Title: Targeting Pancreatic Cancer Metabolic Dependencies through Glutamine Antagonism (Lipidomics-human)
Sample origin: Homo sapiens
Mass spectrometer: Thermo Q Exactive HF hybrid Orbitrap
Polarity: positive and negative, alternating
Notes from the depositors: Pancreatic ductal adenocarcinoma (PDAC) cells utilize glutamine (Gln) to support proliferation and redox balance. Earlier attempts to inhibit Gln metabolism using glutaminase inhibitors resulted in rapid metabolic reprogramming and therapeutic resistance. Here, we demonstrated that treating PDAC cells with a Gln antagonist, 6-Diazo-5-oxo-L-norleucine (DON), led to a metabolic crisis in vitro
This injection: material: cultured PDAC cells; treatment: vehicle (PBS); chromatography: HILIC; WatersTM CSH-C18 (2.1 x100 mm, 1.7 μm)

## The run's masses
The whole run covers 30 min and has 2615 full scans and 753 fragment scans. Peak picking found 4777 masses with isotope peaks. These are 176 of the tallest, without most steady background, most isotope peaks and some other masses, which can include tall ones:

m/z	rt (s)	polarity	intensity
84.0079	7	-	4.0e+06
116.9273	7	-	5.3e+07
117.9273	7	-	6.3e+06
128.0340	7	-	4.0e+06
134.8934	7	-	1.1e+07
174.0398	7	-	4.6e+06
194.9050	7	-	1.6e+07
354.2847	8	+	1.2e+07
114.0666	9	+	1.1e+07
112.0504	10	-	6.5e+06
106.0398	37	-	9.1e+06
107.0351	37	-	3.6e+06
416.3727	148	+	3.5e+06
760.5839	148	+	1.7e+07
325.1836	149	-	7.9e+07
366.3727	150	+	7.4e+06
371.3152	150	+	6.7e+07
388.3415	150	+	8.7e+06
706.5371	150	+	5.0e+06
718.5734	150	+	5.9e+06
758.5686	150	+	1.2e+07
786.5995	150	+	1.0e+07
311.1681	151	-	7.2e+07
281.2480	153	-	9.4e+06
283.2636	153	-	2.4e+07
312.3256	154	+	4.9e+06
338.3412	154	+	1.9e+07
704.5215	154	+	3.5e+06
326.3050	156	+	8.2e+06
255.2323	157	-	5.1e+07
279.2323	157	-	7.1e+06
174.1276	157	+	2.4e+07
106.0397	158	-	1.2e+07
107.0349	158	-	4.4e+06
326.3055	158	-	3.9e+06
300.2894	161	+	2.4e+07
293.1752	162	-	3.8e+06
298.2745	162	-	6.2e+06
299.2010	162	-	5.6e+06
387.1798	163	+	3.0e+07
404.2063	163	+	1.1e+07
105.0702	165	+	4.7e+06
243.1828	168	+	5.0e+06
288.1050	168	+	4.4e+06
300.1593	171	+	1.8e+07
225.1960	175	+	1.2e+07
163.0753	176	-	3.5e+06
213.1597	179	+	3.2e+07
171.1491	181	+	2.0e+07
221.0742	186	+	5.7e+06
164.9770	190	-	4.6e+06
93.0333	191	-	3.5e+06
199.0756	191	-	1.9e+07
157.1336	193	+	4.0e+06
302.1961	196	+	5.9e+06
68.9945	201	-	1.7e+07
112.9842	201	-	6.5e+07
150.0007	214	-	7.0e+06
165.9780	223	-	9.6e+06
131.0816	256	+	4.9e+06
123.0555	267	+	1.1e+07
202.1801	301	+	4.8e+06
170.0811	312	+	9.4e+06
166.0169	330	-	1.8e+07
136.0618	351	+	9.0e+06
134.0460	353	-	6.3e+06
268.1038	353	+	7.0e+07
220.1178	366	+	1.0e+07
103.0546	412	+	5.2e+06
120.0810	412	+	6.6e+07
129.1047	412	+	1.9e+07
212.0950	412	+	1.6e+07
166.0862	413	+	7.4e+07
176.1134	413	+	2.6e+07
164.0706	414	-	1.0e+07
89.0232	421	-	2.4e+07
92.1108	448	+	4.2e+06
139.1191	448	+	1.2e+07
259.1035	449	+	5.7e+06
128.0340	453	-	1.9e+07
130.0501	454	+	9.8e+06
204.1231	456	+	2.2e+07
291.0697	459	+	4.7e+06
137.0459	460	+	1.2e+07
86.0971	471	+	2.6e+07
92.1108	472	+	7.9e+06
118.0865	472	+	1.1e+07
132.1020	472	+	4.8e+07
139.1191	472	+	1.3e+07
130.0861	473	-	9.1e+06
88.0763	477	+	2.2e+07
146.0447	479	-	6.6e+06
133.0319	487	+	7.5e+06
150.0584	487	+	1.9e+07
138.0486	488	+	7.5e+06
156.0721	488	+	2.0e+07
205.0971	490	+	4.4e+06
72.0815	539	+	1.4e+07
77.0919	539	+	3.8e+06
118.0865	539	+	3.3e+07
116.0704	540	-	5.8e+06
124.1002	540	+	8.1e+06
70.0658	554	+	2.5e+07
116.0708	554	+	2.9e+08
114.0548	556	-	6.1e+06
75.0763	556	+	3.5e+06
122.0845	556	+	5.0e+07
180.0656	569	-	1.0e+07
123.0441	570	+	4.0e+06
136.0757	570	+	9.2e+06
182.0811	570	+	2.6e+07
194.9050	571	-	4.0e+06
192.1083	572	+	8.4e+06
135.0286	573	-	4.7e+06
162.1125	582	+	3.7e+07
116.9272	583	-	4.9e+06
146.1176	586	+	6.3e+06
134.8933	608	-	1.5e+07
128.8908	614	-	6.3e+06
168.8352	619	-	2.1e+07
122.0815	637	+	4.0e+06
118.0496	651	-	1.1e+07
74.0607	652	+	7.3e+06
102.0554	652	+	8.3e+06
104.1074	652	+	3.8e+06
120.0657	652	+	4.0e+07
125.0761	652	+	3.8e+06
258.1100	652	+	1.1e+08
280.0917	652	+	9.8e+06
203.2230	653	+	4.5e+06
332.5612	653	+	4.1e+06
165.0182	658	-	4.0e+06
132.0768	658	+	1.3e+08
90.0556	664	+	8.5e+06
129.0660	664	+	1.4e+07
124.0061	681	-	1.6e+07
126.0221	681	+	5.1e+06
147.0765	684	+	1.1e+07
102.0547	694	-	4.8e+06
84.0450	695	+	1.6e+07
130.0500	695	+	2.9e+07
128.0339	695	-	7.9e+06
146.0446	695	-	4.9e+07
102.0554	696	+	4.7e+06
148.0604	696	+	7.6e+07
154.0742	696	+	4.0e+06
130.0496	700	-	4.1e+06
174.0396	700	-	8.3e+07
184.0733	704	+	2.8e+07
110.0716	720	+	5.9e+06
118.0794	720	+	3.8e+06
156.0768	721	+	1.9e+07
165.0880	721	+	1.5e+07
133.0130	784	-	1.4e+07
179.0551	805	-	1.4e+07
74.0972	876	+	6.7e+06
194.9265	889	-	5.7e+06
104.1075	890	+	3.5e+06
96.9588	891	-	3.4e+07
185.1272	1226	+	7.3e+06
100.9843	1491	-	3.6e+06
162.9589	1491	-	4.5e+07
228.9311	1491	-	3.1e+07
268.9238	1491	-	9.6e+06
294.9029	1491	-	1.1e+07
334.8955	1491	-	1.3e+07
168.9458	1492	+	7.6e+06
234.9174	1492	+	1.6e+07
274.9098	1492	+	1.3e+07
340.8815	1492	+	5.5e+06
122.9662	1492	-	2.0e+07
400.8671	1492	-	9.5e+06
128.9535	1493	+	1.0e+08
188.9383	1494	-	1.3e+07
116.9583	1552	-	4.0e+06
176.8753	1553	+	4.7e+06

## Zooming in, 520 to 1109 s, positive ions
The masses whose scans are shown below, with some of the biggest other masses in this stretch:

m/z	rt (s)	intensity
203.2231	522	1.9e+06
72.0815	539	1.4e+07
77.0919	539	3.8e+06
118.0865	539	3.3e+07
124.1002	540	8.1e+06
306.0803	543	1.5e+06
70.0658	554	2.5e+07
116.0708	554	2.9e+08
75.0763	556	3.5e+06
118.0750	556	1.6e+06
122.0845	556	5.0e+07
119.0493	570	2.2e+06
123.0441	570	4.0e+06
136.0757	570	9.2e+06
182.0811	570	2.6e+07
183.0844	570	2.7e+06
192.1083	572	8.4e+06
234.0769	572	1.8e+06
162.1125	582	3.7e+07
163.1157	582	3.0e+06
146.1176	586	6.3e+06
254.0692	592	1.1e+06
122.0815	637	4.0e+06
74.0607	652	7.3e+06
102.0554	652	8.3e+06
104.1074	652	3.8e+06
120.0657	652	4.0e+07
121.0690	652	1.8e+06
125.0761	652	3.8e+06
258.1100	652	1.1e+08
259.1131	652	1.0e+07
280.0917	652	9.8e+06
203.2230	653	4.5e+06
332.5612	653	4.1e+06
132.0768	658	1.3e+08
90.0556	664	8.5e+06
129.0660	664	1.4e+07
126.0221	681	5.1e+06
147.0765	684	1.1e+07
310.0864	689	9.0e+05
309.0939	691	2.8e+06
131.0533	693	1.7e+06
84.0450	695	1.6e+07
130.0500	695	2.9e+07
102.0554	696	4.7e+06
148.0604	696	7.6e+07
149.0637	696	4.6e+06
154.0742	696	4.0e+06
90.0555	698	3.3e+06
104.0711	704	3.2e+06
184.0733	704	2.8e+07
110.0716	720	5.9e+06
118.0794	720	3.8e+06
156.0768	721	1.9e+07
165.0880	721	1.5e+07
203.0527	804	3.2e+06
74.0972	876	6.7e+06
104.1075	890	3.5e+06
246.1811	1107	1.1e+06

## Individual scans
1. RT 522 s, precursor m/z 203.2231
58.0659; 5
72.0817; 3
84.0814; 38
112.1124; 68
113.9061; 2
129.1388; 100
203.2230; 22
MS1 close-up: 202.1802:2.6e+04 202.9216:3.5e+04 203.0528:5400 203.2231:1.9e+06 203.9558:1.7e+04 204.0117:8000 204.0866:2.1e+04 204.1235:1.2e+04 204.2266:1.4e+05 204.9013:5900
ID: Putatively Spermine (C10H26N4, [M+H]+): NCCCNCCCCNCCCN. Class: Organic nitrogen compounds > Organonitrogen compounds.
Fragment ions:
- 58.0659 = C3H8N+ (loss of C7H19N3)
- 72.0817 = C4H10N+ (loss of C6H17N3)
- 84.0814 = C5H10N+
- 129.1388 = C7H17N2+ (*CCCCNCCCN)
- 203.2230 = precursor

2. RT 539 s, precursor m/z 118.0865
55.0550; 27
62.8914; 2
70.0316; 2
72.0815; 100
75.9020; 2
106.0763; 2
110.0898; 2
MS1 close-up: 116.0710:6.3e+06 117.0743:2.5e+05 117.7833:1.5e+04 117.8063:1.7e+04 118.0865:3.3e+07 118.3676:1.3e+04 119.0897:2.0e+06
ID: Composition C5H12NO2+; not identified further. Estimated probability 1.00. Likely class: Carboxylic acids and derivatives.
Fragment ions:
- 55.0550 = C4H7+ (loss of CH5NO2)
- 72.0815 = C4H10N+ (loss of CH2O2)

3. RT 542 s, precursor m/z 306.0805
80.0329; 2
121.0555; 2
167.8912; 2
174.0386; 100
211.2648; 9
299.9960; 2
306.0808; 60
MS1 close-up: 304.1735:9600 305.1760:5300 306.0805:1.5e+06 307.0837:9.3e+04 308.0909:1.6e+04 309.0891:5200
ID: [M+Na]+ of C10H13N5O5; best candidate, uncertain: Guanosine, Nc1nc2c(ncn2C2OC(CO)C(O)C2O)c(=O)[nH]1. Estimated probability 0.55.
Fragment ions:
- 174.0386 = C5H5N5NaO+ (loss of C5H8O4)
- 306.0808 = precursor

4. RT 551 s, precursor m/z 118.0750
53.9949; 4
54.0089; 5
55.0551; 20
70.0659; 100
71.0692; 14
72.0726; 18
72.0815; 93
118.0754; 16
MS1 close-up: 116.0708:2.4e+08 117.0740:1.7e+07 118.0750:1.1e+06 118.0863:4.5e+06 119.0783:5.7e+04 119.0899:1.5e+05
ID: Unknown. The spectrum may be mixed.

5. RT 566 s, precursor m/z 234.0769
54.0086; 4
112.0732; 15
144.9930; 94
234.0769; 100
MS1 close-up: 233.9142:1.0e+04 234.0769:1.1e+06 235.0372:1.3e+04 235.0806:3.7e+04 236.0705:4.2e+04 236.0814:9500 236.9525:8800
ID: Tentative composition C7H17NNaO4S+. Estimated probability 0.84. Likely class: Organic sulfonic acids and derivatives.
Structure candidates for C7H17NO4S [M+Na]+, most likely first:
- C[N+](C)(CCO)CCCS(=O)(=O)[O-] 0.12
- 3-[[(2S)-1-hydroxybutan-2-yl]amino]propane-1-sulfonic acid, CCC(CO)NCCCS(=O)(=O)O 0.03
- something else 0.85
Fragment ions:
- 112.0732 = C4H11NNaO+ (loss of C3H6O3S)
- 144.9930 = C3H6NaO3S+ (loss of C4H11NO)
- 234.0769 = precursor

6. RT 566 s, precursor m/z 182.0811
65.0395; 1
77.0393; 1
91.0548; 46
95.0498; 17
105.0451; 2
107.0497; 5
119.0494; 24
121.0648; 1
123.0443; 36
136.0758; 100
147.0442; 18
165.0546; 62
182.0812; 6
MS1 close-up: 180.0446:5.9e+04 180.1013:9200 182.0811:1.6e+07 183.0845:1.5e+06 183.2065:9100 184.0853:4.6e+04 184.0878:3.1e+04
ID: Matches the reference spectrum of Tyrosine. Formula C9H11NO3, ion [M+H]+, structure C(N)(Cc1ccc(O)cc1)C(=O)O.
Fragment ions:
- 77.0393 = C6H5+ (loss of C3H7NO3)
- 91.0548 = C7H7+ (loss of C2H5NO3)
- 95.0498 = C6H7O+ (loss of C3H5NO2)
- 107.0497 = C7H7O+ (loss of C2H5NO2)
- 119.0494 = C8H7O+ (loss of CH5NO2)
- 121.0648 = C8H9O+ (loss of CH3NO2)
- 123.0443 = C7H7O2+ (loss of C2H5NO)
- 136.0758 = C8H10NO+ (loss of CH2O2)
- 147.0442 = C9H7O2+ (loss of H2O + NH3)
- 165.0546 = C9H9O3+ (loss of NH3)
- 182.0812 = precursor

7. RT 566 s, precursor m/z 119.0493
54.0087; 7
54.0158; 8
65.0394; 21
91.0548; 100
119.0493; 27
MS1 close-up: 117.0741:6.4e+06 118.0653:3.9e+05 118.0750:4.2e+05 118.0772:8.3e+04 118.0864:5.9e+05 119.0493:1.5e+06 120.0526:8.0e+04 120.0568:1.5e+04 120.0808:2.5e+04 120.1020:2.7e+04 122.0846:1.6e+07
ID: Elutes with scan 6, whose fragments include this mass, so it may be a piece formed before the scan. From this scan alone: Tentative composition C8H7O+. Possibly formed in the source. Estimated probability 0.76.
Fragment ions:
- 65.0394 = C5H5+ (loss of C3H2O)
- 91.0548 = C7H7+ (loss of CO)
- 119.0493 = precursor

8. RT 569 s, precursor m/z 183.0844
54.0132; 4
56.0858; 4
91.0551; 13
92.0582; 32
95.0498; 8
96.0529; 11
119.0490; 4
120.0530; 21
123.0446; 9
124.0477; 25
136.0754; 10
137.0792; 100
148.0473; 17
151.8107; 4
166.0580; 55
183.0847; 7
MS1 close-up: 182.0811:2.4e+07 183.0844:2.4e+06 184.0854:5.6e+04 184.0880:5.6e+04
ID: Composition C9H12NO3+; not identified further. The selected precursor is its M+1 isotope peak.

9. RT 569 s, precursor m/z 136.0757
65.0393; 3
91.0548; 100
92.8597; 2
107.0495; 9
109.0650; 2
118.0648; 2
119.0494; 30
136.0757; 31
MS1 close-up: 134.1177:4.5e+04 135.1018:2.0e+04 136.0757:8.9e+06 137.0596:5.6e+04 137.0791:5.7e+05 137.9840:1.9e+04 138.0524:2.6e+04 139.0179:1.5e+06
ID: Elutes with scan 6, which has this ion among its fragments, so it may be a piece broken off in the ion source. Going by this scan only: Composition C8H10NO+; not identified further. Possibly formed in the source. Estimated probability 1.00.
Fragment ions:
- 91.0548 = C7H7+ (loss of CH3NO)
- 107.0495 = C7H7O+ (loss of CH3N)
- 119.0494 = C8H7O+ (loss of NH3)
- 136.0757 = precursor

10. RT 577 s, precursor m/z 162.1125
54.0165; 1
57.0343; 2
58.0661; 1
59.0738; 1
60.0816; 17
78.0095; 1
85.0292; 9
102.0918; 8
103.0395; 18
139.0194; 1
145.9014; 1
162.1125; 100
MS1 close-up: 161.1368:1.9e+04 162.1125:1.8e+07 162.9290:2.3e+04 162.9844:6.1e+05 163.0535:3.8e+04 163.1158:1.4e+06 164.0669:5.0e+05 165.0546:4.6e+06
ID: Composition C7H16NO3+; not identified further. Estimated probability 1.00. Likely class: Organonitrogen compounds.
Fragment ions:
- 57.0343 = C3H5O+ (loss of C4H11NO2)
- 58.0661 = C3H8N+ (loss of C4H8O3)
- 60.0816 = C3H10N+ (loss of C4H6O3)
- 85.0292 = C4H5O2+
- 102.0918 = C5H12NO+ (loss of C2H4O2)
- 103.0395 = C4H7O3+ (loss of C3H9N)
- 162.1125 = precursor

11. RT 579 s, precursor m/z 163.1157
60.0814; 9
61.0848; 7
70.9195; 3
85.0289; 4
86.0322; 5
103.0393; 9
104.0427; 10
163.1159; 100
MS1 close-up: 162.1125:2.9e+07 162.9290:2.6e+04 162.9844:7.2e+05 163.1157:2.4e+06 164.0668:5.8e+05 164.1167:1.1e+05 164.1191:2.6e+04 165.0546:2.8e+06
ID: Composition C7H16NO3+; not identified further. The selected precursor is its M+1 isotope peak.

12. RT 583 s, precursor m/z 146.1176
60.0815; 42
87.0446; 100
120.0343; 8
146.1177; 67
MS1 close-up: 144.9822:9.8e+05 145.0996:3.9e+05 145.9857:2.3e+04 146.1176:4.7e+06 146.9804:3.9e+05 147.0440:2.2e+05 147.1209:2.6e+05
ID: Composition C7H16NO2+; not identified further. Estimated probability 1.00.
Fragment ions:
- 60.0815 = C3H10N+ (loss of C4H6O2)
- 87.0446 = C4H7O2+ (loss of C3H9N)
- 146.1177 = precursor

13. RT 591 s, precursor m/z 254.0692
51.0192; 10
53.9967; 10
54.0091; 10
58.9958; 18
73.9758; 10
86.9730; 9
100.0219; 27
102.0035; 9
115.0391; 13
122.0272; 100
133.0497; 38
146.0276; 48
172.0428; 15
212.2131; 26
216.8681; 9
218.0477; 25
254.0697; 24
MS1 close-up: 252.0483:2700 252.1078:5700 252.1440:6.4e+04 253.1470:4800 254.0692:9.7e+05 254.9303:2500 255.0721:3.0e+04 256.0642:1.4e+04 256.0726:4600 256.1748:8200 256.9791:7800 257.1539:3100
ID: Tentative composition C8H16NO6S+. A better scan would help confirm this. Estimated probability 0.75.
Structure candidates for C8H15NO6S [M+H]+, most likely first:
- Ribose-cysteine, O=C(O)C1CSC(C(O)C(O)C(O)CO)N1 0.35
- O=C(O)C(CS)NC1OC(CO)C(O)C1O 0.04
- NC(CS)C(=O)OC(C=O)C(O)C(O)CO 0.03
- something else 0.58
Fragment ions:
- 53.9967 = C2NO+
- 58.9958 = C2H3S+ (loss of C6H13NO6)
- 100.0219 = C4H6NS+ (loss of C4H10O6)
- 115.0391 = C5H7O3+ (loss of C3H9NO3S)
- 122.0272 = C3H8NO2S+ (loss of C5H8O4)
- 133.0497 = C5H9O4+ (loss of C3H7NO2S)
- 146.0276 = C5H8NO2S+ (loss of C3H8O4)
- 172.0428 = C7H10NO2S+
- 254.0697 = precursor

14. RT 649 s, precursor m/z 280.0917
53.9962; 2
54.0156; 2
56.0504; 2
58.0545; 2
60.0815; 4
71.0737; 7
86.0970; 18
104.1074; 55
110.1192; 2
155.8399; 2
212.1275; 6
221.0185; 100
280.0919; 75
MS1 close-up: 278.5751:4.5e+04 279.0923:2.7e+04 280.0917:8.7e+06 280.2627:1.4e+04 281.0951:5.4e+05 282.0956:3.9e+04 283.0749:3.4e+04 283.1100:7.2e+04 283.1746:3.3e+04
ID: Glycero-3-phosphocholine, C[N+](C)(C)CCOP(=O)([O-])OCC(O)CO; C8H20NO6P, [M+Na]+. No standard was run. Estimated probability 0.98. Likely class: Glycerophospholipids.
Structure candidates for C8H20NO6P [M+Na]+, most likely first:
- Glycero-3-phosphocholine, C[N+](C)(C)CCOP(=O)([O-])OCC(O)CO 0.98
- something else 0.02
Fragment ions:
- 60.0815 = C3H10N+ protonated trimethylamine
- 86.0970 = C5H12N+ (loss of C3H8NaO6P)
- 104.1074 = C5H14NO+ choline
- 221.0185 = C5H11NaO6P+ (*CCOP(=O)([O-])OCC(O)CO)
- 280.0919 = precursor

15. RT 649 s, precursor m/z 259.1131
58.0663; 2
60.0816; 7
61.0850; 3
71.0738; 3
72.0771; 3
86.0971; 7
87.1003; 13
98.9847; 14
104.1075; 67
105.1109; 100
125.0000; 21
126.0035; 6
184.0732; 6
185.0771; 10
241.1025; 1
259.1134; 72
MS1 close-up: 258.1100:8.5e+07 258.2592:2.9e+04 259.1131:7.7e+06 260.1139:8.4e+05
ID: Composition C8H21NO6P+; not identified further. The selected precursor is its M+1 isotope peak.

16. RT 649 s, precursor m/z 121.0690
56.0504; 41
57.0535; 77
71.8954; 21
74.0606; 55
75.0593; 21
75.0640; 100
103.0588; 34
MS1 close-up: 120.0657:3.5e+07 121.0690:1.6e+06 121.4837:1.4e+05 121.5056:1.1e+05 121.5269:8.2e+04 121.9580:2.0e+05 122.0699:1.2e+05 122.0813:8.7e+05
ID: Precursor loses H2O to 103.0588, CH2O2 to 75.0640, CH2O2 + H2O to 57.0535.

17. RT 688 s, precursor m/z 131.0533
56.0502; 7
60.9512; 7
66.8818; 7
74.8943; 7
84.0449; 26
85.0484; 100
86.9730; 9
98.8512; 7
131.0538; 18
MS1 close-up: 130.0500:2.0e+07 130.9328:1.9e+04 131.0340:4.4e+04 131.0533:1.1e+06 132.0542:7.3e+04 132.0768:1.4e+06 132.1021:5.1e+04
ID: Precursor loses CH2O2 to 85.0484.

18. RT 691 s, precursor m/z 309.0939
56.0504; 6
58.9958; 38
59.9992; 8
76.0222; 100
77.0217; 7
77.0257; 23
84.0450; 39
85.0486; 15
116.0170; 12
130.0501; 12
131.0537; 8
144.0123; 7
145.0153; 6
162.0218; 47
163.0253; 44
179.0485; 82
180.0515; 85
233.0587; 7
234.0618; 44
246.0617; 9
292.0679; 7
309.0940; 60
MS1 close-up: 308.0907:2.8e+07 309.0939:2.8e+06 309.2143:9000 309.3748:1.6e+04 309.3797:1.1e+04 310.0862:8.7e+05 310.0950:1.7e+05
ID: Precursor loses C2H5NO2 to 234.0618, C5H7NO3 to 180.0515. Ranked ion formulas (unconfirmed): C11H21N2O4S2+ 0.68. If right, neutral C11H20N2O4S2, [M+H]+. Assuming C11H21N2O4S2+: assigned product ions: 292.0679 C11H18NO4S2+, 246.0617 C10H16NO2S2+, 234.0618 C9H16NO2S2+, 233.0587 C8H13N2O4S+, 180.0515 C6H14NOS2+, 179.0485 C5H11N2O3S+, 163.0253 C6H11OS2+, 145.0153 C6H9S2+, 144.0123 C5H6NO2S+, 131.0537 C6H11OS+, 130.0501 C5H8NO3+, 116.0170 C4H6NOS+, 84.0450 C4H6NO+, 76.0222 C2H6NS+, 58.9958 C2H3S+, 56.0504 C3H6N+.

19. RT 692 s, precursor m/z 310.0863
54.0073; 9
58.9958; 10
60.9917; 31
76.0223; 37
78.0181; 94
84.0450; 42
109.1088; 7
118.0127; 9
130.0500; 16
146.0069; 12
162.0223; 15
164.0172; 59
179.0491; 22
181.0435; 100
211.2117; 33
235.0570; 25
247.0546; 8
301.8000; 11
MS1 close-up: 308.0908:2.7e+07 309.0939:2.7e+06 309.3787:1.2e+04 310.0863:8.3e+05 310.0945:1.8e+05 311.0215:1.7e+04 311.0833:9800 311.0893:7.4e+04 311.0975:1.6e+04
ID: Precursor loses C5H7NO3 to 181.0435. Ranked ion formulas (unconfirmed): C13H16N3O4S+ 0.18.

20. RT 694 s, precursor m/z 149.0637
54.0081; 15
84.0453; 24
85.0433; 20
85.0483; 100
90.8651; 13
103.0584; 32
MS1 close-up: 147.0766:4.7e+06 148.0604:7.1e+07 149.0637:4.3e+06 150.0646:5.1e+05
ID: Precursor loses CH2O2 to 103.0584, CH2O2 + H2O to 85.0483.

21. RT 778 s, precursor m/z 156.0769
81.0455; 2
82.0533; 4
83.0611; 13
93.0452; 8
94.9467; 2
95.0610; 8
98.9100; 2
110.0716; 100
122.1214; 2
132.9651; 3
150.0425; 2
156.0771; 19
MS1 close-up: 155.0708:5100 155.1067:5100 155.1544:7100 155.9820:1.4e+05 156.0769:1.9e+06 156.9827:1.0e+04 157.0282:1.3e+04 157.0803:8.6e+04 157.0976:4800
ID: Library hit: histidine; C6H9N3O2; [M+H]+; n1c[nH]c(CC(N)C(=O)O)c1.
Fragment ions:
- 81.0455 = C4H5N2+ (*Cc1cnc[nH]1)
- 83.0611 = C4H7N2+ (*Cc1cnc[nH]1)
- 93.0452 = C5H5N2+ (loss of CH5NO2)
- 95.0610 = C5H7N2+ (loss of CH3NO2)
- 110.0716 = C5H8N3+ histidine immonium
- 156.0771 = precursor

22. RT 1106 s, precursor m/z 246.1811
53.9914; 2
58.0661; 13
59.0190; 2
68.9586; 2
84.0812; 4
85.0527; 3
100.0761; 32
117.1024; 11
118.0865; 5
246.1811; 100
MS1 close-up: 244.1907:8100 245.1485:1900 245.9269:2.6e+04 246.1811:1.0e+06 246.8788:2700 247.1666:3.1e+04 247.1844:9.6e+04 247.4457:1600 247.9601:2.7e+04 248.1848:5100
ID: Composition C11H24N3O3+; not identified further. Estimated probability 1.00. Likely class: Carboxylic acids and derivatives.
Structure candidates for C11H24N3O3 [M]+, most likely first:
- C[N+](C)(C)CC(=O)NCCCCC(N)C(=O)O 0.22
- C[N+](C)(C)CC(=O)NC(CCCCN)C(=O)O (in silico) 0.12
- something else 0.66
Fragment ions:
- 58.0661 = C3H8N+ (loss of C8H16N2O3)
- 84.0812 = C5H10N+ (loss of C6H14N2O3)
- 100.0761 = C5H10NO+ (loss of C6H14N2O2)
- 117.1024 = C5H13N2O+ (loss of C6H11NO2)
- 118.0865 = C5H12NO2+ (loss of C6H12N2O)
- 246.1811 = precursor

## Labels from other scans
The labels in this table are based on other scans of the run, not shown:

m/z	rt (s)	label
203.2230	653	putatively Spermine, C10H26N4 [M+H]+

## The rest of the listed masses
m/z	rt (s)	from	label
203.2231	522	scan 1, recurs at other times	putatively Spermine, C10H26N4 [M+H]+ (perhaps background, or a peak's tail)
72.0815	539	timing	probably an in-source fragment of the molecule that gives 118.0865 (C5H12NO2+)
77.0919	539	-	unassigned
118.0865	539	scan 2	C5H12NO2+
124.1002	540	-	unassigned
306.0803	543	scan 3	tentatively Guanosine, C10H13N5O5 [M+Na]+
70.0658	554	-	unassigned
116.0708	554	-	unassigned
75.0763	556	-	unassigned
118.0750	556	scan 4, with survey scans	probably an isotope peak of 116.0708
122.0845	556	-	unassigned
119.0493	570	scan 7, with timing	C8H7O+, probably an in-source fragment of the molecule that gives 182.0811 (putatively Tyrosine)
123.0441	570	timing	probably an in-source fragment of the molecule that gives 182.0811 (putatively Tyrosine)
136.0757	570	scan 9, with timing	C8H10NO+, probably an in-source fragment of the molecule that gives 182.0811 (putatively Tyrosine)
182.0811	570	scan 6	putatively Tyrosine, C9H11NO3 [M+H]+
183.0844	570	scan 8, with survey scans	probably an isotope peak of 182.0811
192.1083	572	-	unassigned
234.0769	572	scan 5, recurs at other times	tentatively C7H17NNaO4S+ (perhaps background, or a peak's tail)
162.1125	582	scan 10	C7H16NO3+
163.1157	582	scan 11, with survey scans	probably an isotope peak of 162.1125
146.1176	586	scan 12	C7H16NO2+
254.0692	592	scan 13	tentatively C8H16NO6S+
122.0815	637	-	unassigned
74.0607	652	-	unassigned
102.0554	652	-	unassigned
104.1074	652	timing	probably an in-source fragment of the molecule that gives 280.0917 (Glycero-3-phosphocholine)
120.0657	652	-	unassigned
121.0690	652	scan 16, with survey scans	probably an isotope peak of 120.0657
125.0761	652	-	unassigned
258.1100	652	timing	probably [M+H]+ of the molecule that gives 280.0917 (Glycero-3-phosphocholine)
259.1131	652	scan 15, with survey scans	probably an isotope peak of 258.1100
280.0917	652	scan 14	Glycero-3-phosphocholine, C8H20NO6P [M+Na]+
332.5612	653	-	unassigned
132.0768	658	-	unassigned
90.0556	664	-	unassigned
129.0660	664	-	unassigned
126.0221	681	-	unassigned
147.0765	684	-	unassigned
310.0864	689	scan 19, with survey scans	probably an isotope peak of 308.0908
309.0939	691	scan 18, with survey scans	probably an isotope peak of 308.0908
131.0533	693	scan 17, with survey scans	probably an isotope peak of 130.0500
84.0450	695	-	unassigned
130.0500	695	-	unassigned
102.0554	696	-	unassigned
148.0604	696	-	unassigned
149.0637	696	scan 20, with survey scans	probably an isotope peak of 148.0604
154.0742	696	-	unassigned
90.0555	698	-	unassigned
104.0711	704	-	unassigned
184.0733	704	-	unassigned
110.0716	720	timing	probably an in-source fragment of the molecule that gives 156.0768 (putatively histidine)
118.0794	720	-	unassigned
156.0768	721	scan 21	putatively histidine, C6H9N3O2 [M+H]+
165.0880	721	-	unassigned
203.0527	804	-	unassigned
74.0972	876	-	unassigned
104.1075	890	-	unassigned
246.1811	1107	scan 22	C11H24N3O3+

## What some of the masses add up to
- At 570 s, 4 masses probably come from one molecule, putatively Tyrosine (C9H11NO3): 182.0811 [M+H]+, 119.0493 fragment, 123.0441 fragment and 136.0757 fragment.
- At 652 s, 3 masses probably come from one molecule, Glycero-3-phosphocholine (C8H20NO6P): 280.0917 [M+Na]+, 258.1100 [M+H]+ and 104.1074 fragment.
- At 721 s, 2 masses probably come from one molecule, putatively histidine (C6H9N3O2): 156.0768 [M+H]+ and 110.0716 fragment.